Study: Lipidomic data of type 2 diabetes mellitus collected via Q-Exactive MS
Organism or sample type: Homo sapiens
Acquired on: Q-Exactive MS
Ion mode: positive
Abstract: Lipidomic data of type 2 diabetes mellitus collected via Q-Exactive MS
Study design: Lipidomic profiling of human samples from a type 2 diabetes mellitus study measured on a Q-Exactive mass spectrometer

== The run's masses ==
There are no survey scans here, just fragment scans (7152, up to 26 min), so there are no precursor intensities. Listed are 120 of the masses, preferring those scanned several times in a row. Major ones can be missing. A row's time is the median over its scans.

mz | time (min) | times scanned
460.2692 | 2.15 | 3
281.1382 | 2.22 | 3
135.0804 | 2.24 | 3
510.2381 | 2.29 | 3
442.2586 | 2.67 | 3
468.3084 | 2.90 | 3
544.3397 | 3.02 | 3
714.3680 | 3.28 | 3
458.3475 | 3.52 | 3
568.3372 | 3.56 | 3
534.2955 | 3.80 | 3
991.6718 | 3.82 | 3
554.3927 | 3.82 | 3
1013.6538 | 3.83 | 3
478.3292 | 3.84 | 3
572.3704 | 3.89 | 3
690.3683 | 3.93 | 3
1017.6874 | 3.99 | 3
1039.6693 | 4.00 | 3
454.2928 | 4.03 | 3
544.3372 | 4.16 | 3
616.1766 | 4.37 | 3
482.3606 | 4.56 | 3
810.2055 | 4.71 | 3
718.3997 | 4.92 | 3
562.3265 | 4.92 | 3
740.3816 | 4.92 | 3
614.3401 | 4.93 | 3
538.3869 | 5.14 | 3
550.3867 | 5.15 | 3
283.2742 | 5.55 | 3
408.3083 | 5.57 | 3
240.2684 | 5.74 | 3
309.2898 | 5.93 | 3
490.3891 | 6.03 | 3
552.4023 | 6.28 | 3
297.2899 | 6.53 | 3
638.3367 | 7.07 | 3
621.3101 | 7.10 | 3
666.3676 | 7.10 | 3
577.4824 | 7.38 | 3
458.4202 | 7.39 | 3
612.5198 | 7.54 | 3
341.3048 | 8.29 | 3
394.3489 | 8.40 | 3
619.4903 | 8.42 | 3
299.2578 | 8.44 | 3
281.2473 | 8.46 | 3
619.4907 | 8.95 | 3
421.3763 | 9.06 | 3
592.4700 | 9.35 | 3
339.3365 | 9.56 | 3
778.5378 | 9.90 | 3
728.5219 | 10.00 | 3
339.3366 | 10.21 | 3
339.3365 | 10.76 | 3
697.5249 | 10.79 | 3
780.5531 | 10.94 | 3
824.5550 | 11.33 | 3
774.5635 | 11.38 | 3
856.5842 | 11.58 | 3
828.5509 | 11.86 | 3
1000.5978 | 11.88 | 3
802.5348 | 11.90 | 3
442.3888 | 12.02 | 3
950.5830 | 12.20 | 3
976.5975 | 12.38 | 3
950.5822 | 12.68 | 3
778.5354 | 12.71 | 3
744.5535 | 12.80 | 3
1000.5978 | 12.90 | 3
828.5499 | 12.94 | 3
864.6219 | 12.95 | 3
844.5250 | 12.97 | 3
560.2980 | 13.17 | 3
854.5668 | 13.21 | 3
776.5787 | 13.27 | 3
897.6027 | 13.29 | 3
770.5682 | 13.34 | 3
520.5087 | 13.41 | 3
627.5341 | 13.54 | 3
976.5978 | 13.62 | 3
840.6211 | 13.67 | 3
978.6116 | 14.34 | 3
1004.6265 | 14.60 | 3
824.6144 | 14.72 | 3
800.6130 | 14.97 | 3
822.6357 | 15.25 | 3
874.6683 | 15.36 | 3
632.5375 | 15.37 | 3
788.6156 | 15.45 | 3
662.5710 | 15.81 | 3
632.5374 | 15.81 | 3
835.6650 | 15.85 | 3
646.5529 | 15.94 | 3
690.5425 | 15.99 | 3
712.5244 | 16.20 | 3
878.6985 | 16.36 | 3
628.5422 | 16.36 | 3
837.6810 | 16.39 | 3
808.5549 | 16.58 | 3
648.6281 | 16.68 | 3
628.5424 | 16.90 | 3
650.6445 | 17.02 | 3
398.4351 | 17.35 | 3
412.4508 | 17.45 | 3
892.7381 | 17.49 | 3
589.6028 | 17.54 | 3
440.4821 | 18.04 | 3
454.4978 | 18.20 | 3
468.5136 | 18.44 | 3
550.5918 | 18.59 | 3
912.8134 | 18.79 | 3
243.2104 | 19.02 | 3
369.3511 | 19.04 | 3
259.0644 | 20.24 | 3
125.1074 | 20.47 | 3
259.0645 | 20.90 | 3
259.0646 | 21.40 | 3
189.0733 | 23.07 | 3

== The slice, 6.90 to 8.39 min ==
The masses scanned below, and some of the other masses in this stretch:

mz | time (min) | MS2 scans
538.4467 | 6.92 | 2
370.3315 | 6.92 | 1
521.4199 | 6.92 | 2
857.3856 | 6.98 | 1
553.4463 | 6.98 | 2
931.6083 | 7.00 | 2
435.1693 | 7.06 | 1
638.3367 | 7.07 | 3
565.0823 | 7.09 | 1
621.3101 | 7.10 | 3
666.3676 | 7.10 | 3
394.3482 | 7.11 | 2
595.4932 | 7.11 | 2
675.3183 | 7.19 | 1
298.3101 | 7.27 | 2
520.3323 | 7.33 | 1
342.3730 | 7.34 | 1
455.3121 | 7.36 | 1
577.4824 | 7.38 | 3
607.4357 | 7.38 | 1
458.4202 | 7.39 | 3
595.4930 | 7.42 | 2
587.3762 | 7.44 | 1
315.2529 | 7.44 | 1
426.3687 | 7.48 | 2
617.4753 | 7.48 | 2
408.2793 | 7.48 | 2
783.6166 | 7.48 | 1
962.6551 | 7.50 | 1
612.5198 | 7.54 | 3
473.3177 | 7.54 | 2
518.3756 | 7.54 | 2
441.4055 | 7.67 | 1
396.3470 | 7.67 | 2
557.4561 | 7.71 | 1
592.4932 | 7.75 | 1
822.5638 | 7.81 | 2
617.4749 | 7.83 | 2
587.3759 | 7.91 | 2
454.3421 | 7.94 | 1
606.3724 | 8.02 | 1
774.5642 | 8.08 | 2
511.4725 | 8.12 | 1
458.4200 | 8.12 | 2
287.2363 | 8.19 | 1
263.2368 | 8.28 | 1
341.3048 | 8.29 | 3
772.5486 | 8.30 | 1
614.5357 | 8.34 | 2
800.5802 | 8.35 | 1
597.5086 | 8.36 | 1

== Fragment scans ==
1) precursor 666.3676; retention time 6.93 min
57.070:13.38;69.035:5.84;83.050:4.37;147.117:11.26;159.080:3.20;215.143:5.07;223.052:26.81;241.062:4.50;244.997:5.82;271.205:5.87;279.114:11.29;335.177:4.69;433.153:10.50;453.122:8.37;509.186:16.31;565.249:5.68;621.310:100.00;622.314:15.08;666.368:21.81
Small ions: 147.117 C11H15+, 57.070 C4H9+.

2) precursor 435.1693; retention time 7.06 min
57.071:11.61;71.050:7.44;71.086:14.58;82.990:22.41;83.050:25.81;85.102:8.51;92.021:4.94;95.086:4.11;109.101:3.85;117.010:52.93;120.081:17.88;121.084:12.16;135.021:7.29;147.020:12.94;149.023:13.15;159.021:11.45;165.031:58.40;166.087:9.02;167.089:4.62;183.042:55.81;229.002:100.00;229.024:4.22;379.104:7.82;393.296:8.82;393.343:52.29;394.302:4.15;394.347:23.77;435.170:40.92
Small ions: 149.023 C8H5O3+, 120.081 C8H10N+, 85.102 C6H13+, 83.050 C5H7O+, 71.086 C5H11+, 71.050 C4H7O+. Possible markers: 120.081 (phenylalanine immonium).

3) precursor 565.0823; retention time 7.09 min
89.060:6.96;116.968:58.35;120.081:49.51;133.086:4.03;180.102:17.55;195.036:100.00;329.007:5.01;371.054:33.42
Small ions: 120.081 C8H10N+, 89.060 C4H9O2+. Possible markers: 120.081 (phenylalanine immonium).

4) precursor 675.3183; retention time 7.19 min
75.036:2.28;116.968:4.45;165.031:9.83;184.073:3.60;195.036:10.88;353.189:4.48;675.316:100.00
Formula candidates: C35H46F3N4O4S+ 0.08.

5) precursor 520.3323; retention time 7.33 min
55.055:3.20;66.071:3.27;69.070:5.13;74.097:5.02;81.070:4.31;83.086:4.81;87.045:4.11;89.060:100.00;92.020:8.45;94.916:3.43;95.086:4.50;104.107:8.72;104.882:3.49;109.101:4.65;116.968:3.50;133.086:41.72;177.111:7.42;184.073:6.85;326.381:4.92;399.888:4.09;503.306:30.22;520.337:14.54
Likely undecaethylene glycol, OCCOCCOCCOCCOCCOCCOCCOCCOCCOCCOCCO or a close isomer (C22H46O12, [M+NH4]+). Likely class: Organooxygen compounds.
Peaks:
- m/z 69.070 C5H9+
- m/z 81.070 C6H9+
- m/z 83.086 C6H11+
- m/z 87.045 C4H7O2+
- m/z 89.060 C4H9O2+
- m/z 95.086 C7H11+
- m/z 109.101 C8H13+
- m/z 133.086 C6H13O3+
- m/z 503.306 C22H47O12+ (loss of NH3)
- m/z 520.337 C22H50NO12+ precursor
Candidates for C22H46O12 [M+NH4]+, with the chance of each:
- undecaethylene glycol, OCCOCCOCCOCCOCCOCCOCCOCCOCCOCCOCCO: 0.36
- other: 0.64

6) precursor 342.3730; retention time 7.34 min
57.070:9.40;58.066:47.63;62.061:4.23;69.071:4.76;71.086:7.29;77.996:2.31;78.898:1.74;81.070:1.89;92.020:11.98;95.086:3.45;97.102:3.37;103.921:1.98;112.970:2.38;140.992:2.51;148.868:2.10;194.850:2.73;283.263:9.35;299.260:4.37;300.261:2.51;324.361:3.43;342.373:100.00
Small ions: 97.102 C7H13+, 95.086 C7H11+, 62.061 C2H8NO+, 57.070 C4H9+.

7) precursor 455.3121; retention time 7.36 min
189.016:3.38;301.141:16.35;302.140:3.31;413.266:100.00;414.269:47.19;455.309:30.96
Tentative composition C27H44NaO4+.

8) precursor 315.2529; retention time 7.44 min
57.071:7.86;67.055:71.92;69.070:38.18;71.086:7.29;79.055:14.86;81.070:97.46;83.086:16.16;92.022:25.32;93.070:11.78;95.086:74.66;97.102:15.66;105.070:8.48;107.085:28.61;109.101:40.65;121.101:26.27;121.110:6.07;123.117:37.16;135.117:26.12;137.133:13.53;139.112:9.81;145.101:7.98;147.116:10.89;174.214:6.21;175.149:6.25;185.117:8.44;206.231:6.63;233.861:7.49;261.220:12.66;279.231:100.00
Composition C18H35O4+; not identified further. Likely class: Fatty Acyls.
Peaks:
- m/z 57.071 C4H9+
- m/z 67.055 C5H7+
- m/z 69.070 C5H9+
- m/z 71.086 C5H11+
- m/z 79.055 C6H7+
- m/z 81.070 C6H9+
- m/z 83.086 C6H11+
- m/z 93.070 C7H9+
- m/z 95.086 C7H11+
- m/z 97.102 C7H13+
- m/z 105.070 C8H9+
- m/z 107.085 C8H11+
- m/z 109.101 C8H13+
- m/z 121.101 C9H13+
- m/z 123.117 C9H15+ (loss of C9H20O4)
- m/z 135.117 C10H15+
- m/z 137.133 C10H17+ (loss of C8H18O4)
- m/z 139.112 C9H15O+ (loss of C9H20O3)
- m/z 145.101 C11H13+
- m/z 147.116 C11H15+
- m/z 185.117 C10H17O3+ (loss of C8H18O)

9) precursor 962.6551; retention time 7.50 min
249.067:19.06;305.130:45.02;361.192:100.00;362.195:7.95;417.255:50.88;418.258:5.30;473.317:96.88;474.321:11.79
Tentative composition C58H94NO6P2+. Likely class: Benzene and substituted derivatives. Another ion of the same compound would help confirm this.
Peaks:
- m/z 305.130 C10H27O6P2+
- m/z 361.192 C14H35O6P2+
- m/z 417.255 C18H43O6P2+
- m/z 473.317 C22H51O6P2+

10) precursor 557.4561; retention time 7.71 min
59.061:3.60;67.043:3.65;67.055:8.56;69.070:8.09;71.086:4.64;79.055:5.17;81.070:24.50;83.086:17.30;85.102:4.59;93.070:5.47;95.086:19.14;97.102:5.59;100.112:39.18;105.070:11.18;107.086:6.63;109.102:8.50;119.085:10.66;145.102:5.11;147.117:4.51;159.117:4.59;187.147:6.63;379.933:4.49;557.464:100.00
Small ions: 159.117 C12H15+, 147.117 C11H15+, 145.102 C11H13+, 109.102 C8H13+, 107.086 C8H11+, 105.070 C8H9+, 100.112 C6H14N+, 97.102 C7H13+, 95.086 C7H11+, 93.070 C7H9+, 83.086 C6H11+, 81.070 C6H9+, 71.086 C5H11+, 69.070 C5H9+, 67.055 C5H7+, 59.061 C2H7N2+.

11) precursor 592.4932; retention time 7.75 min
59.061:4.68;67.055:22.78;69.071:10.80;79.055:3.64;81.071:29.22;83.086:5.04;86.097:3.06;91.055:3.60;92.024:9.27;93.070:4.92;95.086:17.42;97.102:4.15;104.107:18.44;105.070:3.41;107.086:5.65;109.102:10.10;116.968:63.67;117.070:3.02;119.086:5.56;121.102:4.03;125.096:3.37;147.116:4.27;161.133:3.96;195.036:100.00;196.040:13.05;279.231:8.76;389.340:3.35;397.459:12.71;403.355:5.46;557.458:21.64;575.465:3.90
Composition C36H66NO5+; not identified further. A better scan would help confirm this. Much of the strong signal is not assigned to this ion.

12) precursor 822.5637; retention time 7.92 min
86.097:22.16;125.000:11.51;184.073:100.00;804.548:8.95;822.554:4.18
Likely formula C46H80NO9P ([M+H]+, ion C46H81NO9P+). Likely class: Glycerophospholipids.
Peaks:
- m/z 86.097 C5H12N+
- m/z 125.000 C2H6O4P+
- m/z 184.073 C5H15NO4P+

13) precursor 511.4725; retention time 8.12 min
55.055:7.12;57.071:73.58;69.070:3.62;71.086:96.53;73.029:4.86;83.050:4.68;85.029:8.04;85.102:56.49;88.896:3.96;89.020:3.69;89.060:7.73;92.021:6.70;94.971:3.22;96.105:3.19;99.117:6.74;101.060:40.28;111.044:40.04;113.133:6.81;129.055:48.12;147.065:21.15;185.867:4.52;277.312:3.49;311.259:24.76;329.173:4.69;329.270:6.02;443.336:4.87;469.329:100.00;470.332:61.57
Composition C32H63O4+; not identified further. Likely class: Fatty Acyls.
Peaks:
- m/z 55.055 C4H7+
- m/z 57.071 C4H9+
- m/z 71.086 C5H11+
- m/z 73.029 C3H5O2+
- m/z 83.050 C5H7O+
- m/z 85.029 C4H5O2+
- m/z 85.102 C6H13+
- m/z 99.117 C7H15+
- m/z 101.060 C5H9O2+
- m/z 111.044 C6H7O2+
- m/z 113.133 C8H17+
- m/z 129.055 C6H9O3+
- m/z 147.065 C6H11O4+
- m/z 311.259 C19H35O3+
- m/z 329.270 C19H37O4+ (loss of C13H26)

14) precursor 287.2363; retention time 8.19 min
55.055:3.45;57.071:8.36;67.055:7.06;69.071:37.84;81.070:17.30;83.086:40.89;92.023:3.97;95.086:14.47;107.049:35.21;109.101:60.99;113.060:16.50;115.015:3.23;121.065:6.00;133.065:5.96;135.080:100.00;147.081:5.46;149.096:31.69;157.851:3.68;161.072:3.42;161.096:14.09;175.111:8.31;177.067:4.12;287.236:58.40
Formula candidates: C20H31O+ 0.85. If C20H31O+: peaks explained: 161.096 C11H13O+, 149.096 C10H13O+, 147.081 C10H11O+, 135.080 C9H11O+, 133.065 C9H9O+, 121.065 C8H9O+, 109.101 C8H13+, 107.049 C7H7O+, 95.086 C7H11+, 83.086 C6H11+, 81.070 C6H9+, 69.071 C5H9+, 67.055 C5H7+, 57.071 C4H9+.

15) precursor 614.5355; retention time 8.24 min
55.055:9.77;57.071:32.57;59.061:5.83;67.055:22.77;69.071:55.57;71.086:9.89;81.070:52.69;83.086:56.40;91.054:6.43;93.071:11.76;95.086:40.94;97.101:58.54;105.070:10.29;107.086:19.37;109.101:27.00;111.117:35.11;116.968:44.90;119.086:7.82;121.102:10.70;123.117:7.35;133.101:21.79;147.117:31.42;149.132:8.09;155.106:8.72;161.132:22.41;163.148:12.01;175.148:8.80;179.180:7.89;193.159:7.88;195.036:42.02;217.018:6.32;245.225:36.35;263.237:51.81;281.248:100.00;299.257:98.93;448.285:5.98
Tentative composition C36H72NO6+.
Peaks:
- m/z 55.055 C4H7+
- m/z 57.071 C4H9+
- m/z 67.055 C5H7+
- m/z 69.071 C5H9+
- m/z 71.086 C5H11+
- m/z 81.070 C6H9+
- m/z 83.086 C6H11+
- m/z 91.054 C7H7+
- m/z 93.071 C7H9+
- m/z 95.086 C7H11+
- m/z 97.101 C7H13+
- m/z 105.070 C8H9+
- m/z 107.086 C8H11+
- m/z 109.101 C8H13+
- m/z 111.117 C8H15+
- m/z 119.086 C9H11+
- m/z 121.102 C9H13+
- m/z 123.117 C9H15+
- m/z 133.101 C10H13+
- m/z 147.117 C11H15+
- m/z 149.132 C11H17+
- m/z 161.132 C12H17+
- m/z 163.148 C12H19+
- m/z 175.148 C13H19+
- m/z 179.180 C13H23+
- m/z 193.159 C13H21O+
- m/z 263.237 C18H31O+
- m/z 281.248 C18H33O2+

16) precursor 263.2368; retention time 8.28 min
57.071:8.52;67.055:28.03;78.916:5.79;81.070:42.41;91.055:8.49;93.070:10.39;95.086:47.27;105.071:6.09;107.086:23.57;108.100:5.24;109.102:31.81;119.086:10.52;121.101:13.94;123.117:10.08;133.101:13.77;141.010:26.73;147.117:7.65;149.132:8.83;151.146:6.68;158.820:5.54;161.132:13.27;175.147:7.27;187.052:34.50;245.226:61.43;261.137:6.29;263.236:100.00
Composition C18H31O+; not identified further.
Peaks:
- m/z 57.071 C4H9+
- m/z 67.055 C5H7+ (loss of C13H24O)
- m/z 81.070 C6H9+ (loss of C12H22O)
- m/z 91.055 C7H7+ (loss of C11H24O)
- m/z 93.070 C7H9+ (loss of C11H22O)
- m/z 95.086 C7H11+ (loss of C11H20O)
- m/z 105.071 C8H9+ (loss of C10H22O)
- m/z 107.086 C8H11+ (loss of C10H20O)
- m/z 109.102 C8H13+ (loss of C10H18O)
- m/z 119.086 C9H11+ (loss of C9H20O)
- m/z 121.101 C9H13+ (loss of C9H18O)
- m/z 123.117 C9H15+ (loss of C9H16O)
- m/z 133.101 C10H13+ (loss of C8H18O)
- m/z 147.117 C11H15+ (loss of C7H16O)
- m/z 149.132 C11H17+ (loss of C7H14O)
- m/z 161.132 C12H17+ (loss of C6H14O)
- m/z 263.236 C18H31O+ precursor

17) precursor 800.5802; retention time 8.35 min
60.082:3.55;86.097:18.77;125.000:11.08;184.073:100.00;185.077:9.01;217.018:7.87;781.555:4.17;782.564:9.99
Tentative composition C44H83NO9P+. Likely class: Glycerophospholipids.
Peaks:
- m/z 86.097 C5H12N+
- m/z 125.000 C2H6O4P+
- m/z 184.073 C5H15NO4P+

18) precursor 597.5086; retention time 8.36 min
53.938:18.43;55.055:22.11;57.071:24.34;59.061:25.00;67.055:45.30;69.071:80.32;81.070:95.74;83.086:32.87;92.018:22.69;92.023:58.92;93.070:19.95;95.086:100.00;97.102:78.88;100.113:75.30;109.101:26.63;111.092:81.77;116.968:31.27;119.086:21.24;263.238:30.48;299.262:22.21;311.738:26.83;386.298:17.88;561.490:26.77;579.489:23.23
Likely formula C18H34O3 ([2M+H]+, ion C36H69O6+). Likely class: Fatty Acyls. Another ion of the same compound would help confirm this.
Peaks:
- m/z 55.055 C4H7+
- m/z 57.071 C4H9+
- m/z 67.055 C5H7+
- m/z 69.071 C5H9+
- m/z 81.070 C6H9+
- m/z 83.086 C6H11+
- m/z 93.070 C7H9+
- m/z 95.086 C7H11+
- m/z 97.102 C7H13+
- m/z 109.101 C8H13+
- m/z 119.086 C9H11+
- m/z 263.238 C18H31O+
- m/z 561.490 C36H65O4+ (loss of 2 H2O)

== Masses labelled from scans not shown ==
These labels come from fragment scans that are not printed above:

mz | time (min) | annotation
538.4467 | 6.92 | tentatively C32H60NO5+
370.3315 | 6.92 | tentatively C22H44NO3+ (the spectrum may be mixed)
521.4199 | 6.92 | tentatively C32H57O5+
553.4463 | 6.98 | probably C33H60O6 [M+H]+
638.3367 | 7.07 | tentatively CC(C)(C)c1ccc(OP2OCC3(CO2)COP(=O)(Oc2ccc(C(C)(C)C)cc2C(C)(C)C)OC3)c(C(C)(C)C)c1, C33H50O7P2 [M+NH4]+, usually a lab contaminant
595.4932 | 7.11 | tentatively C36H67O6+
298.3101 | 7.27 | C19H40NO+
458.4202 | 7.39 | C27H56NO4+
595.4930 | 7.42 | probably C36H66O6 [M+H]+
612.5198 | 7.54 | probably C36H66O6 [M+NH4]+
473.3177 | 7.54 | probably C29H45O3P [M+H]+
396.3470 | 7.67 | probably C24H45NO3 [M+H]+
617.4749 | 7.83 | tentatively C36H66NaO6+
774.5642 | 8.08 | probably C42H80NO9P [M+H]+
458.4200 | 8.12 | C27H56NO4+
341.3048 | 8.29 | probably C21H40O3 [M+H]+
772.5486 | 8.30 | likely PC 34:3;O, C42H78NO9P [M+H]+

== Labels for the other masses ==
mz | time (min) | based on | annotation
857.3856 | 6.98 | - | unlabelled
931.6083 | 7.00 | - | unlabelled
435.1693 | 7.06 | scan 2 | unlabelled
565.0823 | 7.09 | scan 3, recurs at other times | unlabelled (perhaps background, or a peak's tail)
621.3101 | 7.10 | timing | probably [M+H]+ of the molecule that gives 638.3367 (C33H50O7P2), usually a lab contaminant
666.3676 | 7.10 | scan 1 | unlabelled
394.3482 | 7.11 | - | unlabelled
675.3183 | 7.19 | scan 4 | unlabelled
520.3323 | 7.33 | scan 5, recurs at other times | likely undecaethylene glycol or an isomer, C22H46O12 [M+NH4]+, usually a lab contaminant (perhaps background, or a peak's tail)
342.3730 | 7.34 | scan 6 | unlabelled
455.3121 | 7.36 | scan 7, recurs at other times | tentatively C27H44NaO4+ (perhaps background, or a peak's tail)
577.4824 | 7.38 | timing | probably [M+H-H2O]+ of the molecule that gives 595.4930 (C36H66O6)
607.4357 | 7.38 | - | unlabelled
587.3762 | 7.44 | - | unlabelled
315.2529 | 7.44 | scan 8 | C18H35O4+
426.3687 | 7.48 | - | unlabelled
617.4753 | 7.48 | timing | probably [M+Na]+ of the molecule that gives 595.4930 (C36H66O6)
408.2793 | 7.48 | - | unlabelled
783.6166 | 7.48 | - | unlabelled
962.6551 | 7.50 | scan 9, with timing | probably [2M+NH4]+ of the molecule that gives 473.3177 (C29H45O3P)
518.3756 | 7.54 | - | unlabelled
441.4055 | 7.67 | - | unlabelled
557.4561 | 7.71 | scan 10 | unlabelled
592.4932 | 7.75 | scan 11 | probably C36H66NO5+ (the spectrum may be mixed)
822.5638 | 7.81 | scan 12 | probably C46H80NO9P [M+H]+
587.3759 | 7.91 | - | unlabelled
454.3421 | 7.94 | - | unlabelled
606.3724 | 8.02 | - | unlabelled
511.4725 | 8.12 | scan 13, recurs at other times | C32H63O4+ (perhaps background, or a peak's tail)
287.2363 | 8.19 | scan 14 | unlabelled
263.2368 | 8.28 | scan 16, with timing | probably [M+H-2H2O]+ of the molecule that gives 597.5086 (C18H34O3)
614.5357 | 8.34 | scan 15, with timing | probably [2M+NH4]+ of the molecule that gives 597.5086 (C18H34O3)
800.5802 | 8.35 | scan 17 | tentatively C44H83NO9P+
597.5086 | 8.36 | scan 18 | probably C18H34O3 [2M+H]+

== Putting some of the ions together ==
- At 7.07 min, 2 masses probably come from one molecule, tentatively CC(C)(C)c1ccc(OP2OCC3(CO2)COP(=O)(Oc2ccc(C(C)(C)C)cc2C(C)(C)C)OC3)c(C(C)(C)C)c1 (C33H50O7P2), usually a lab contaminant: 638.3367 [M+NH4]+ and 621.3101 [M+H]+.
- At 7.42 min, 3 masses probably come from one molecule, C36H66O6: 595.4930 [M+H]+, 617.4753 [M+Na]+ and 577.4824 [M+H-H2O]+.
- At 7.54 min, 2 masses probably come from one molecule, C29H45O3P: 473.3177 [M+H]+ and 962.6551 [2M+NH4]+.
- At 8.36 min, 3 masses probably come from one molecule, C18H34O3: 597.5086 [2M+H]+, 263.2368 [M+H-2H2O]+ and 614.5357 [2M+NH4]+.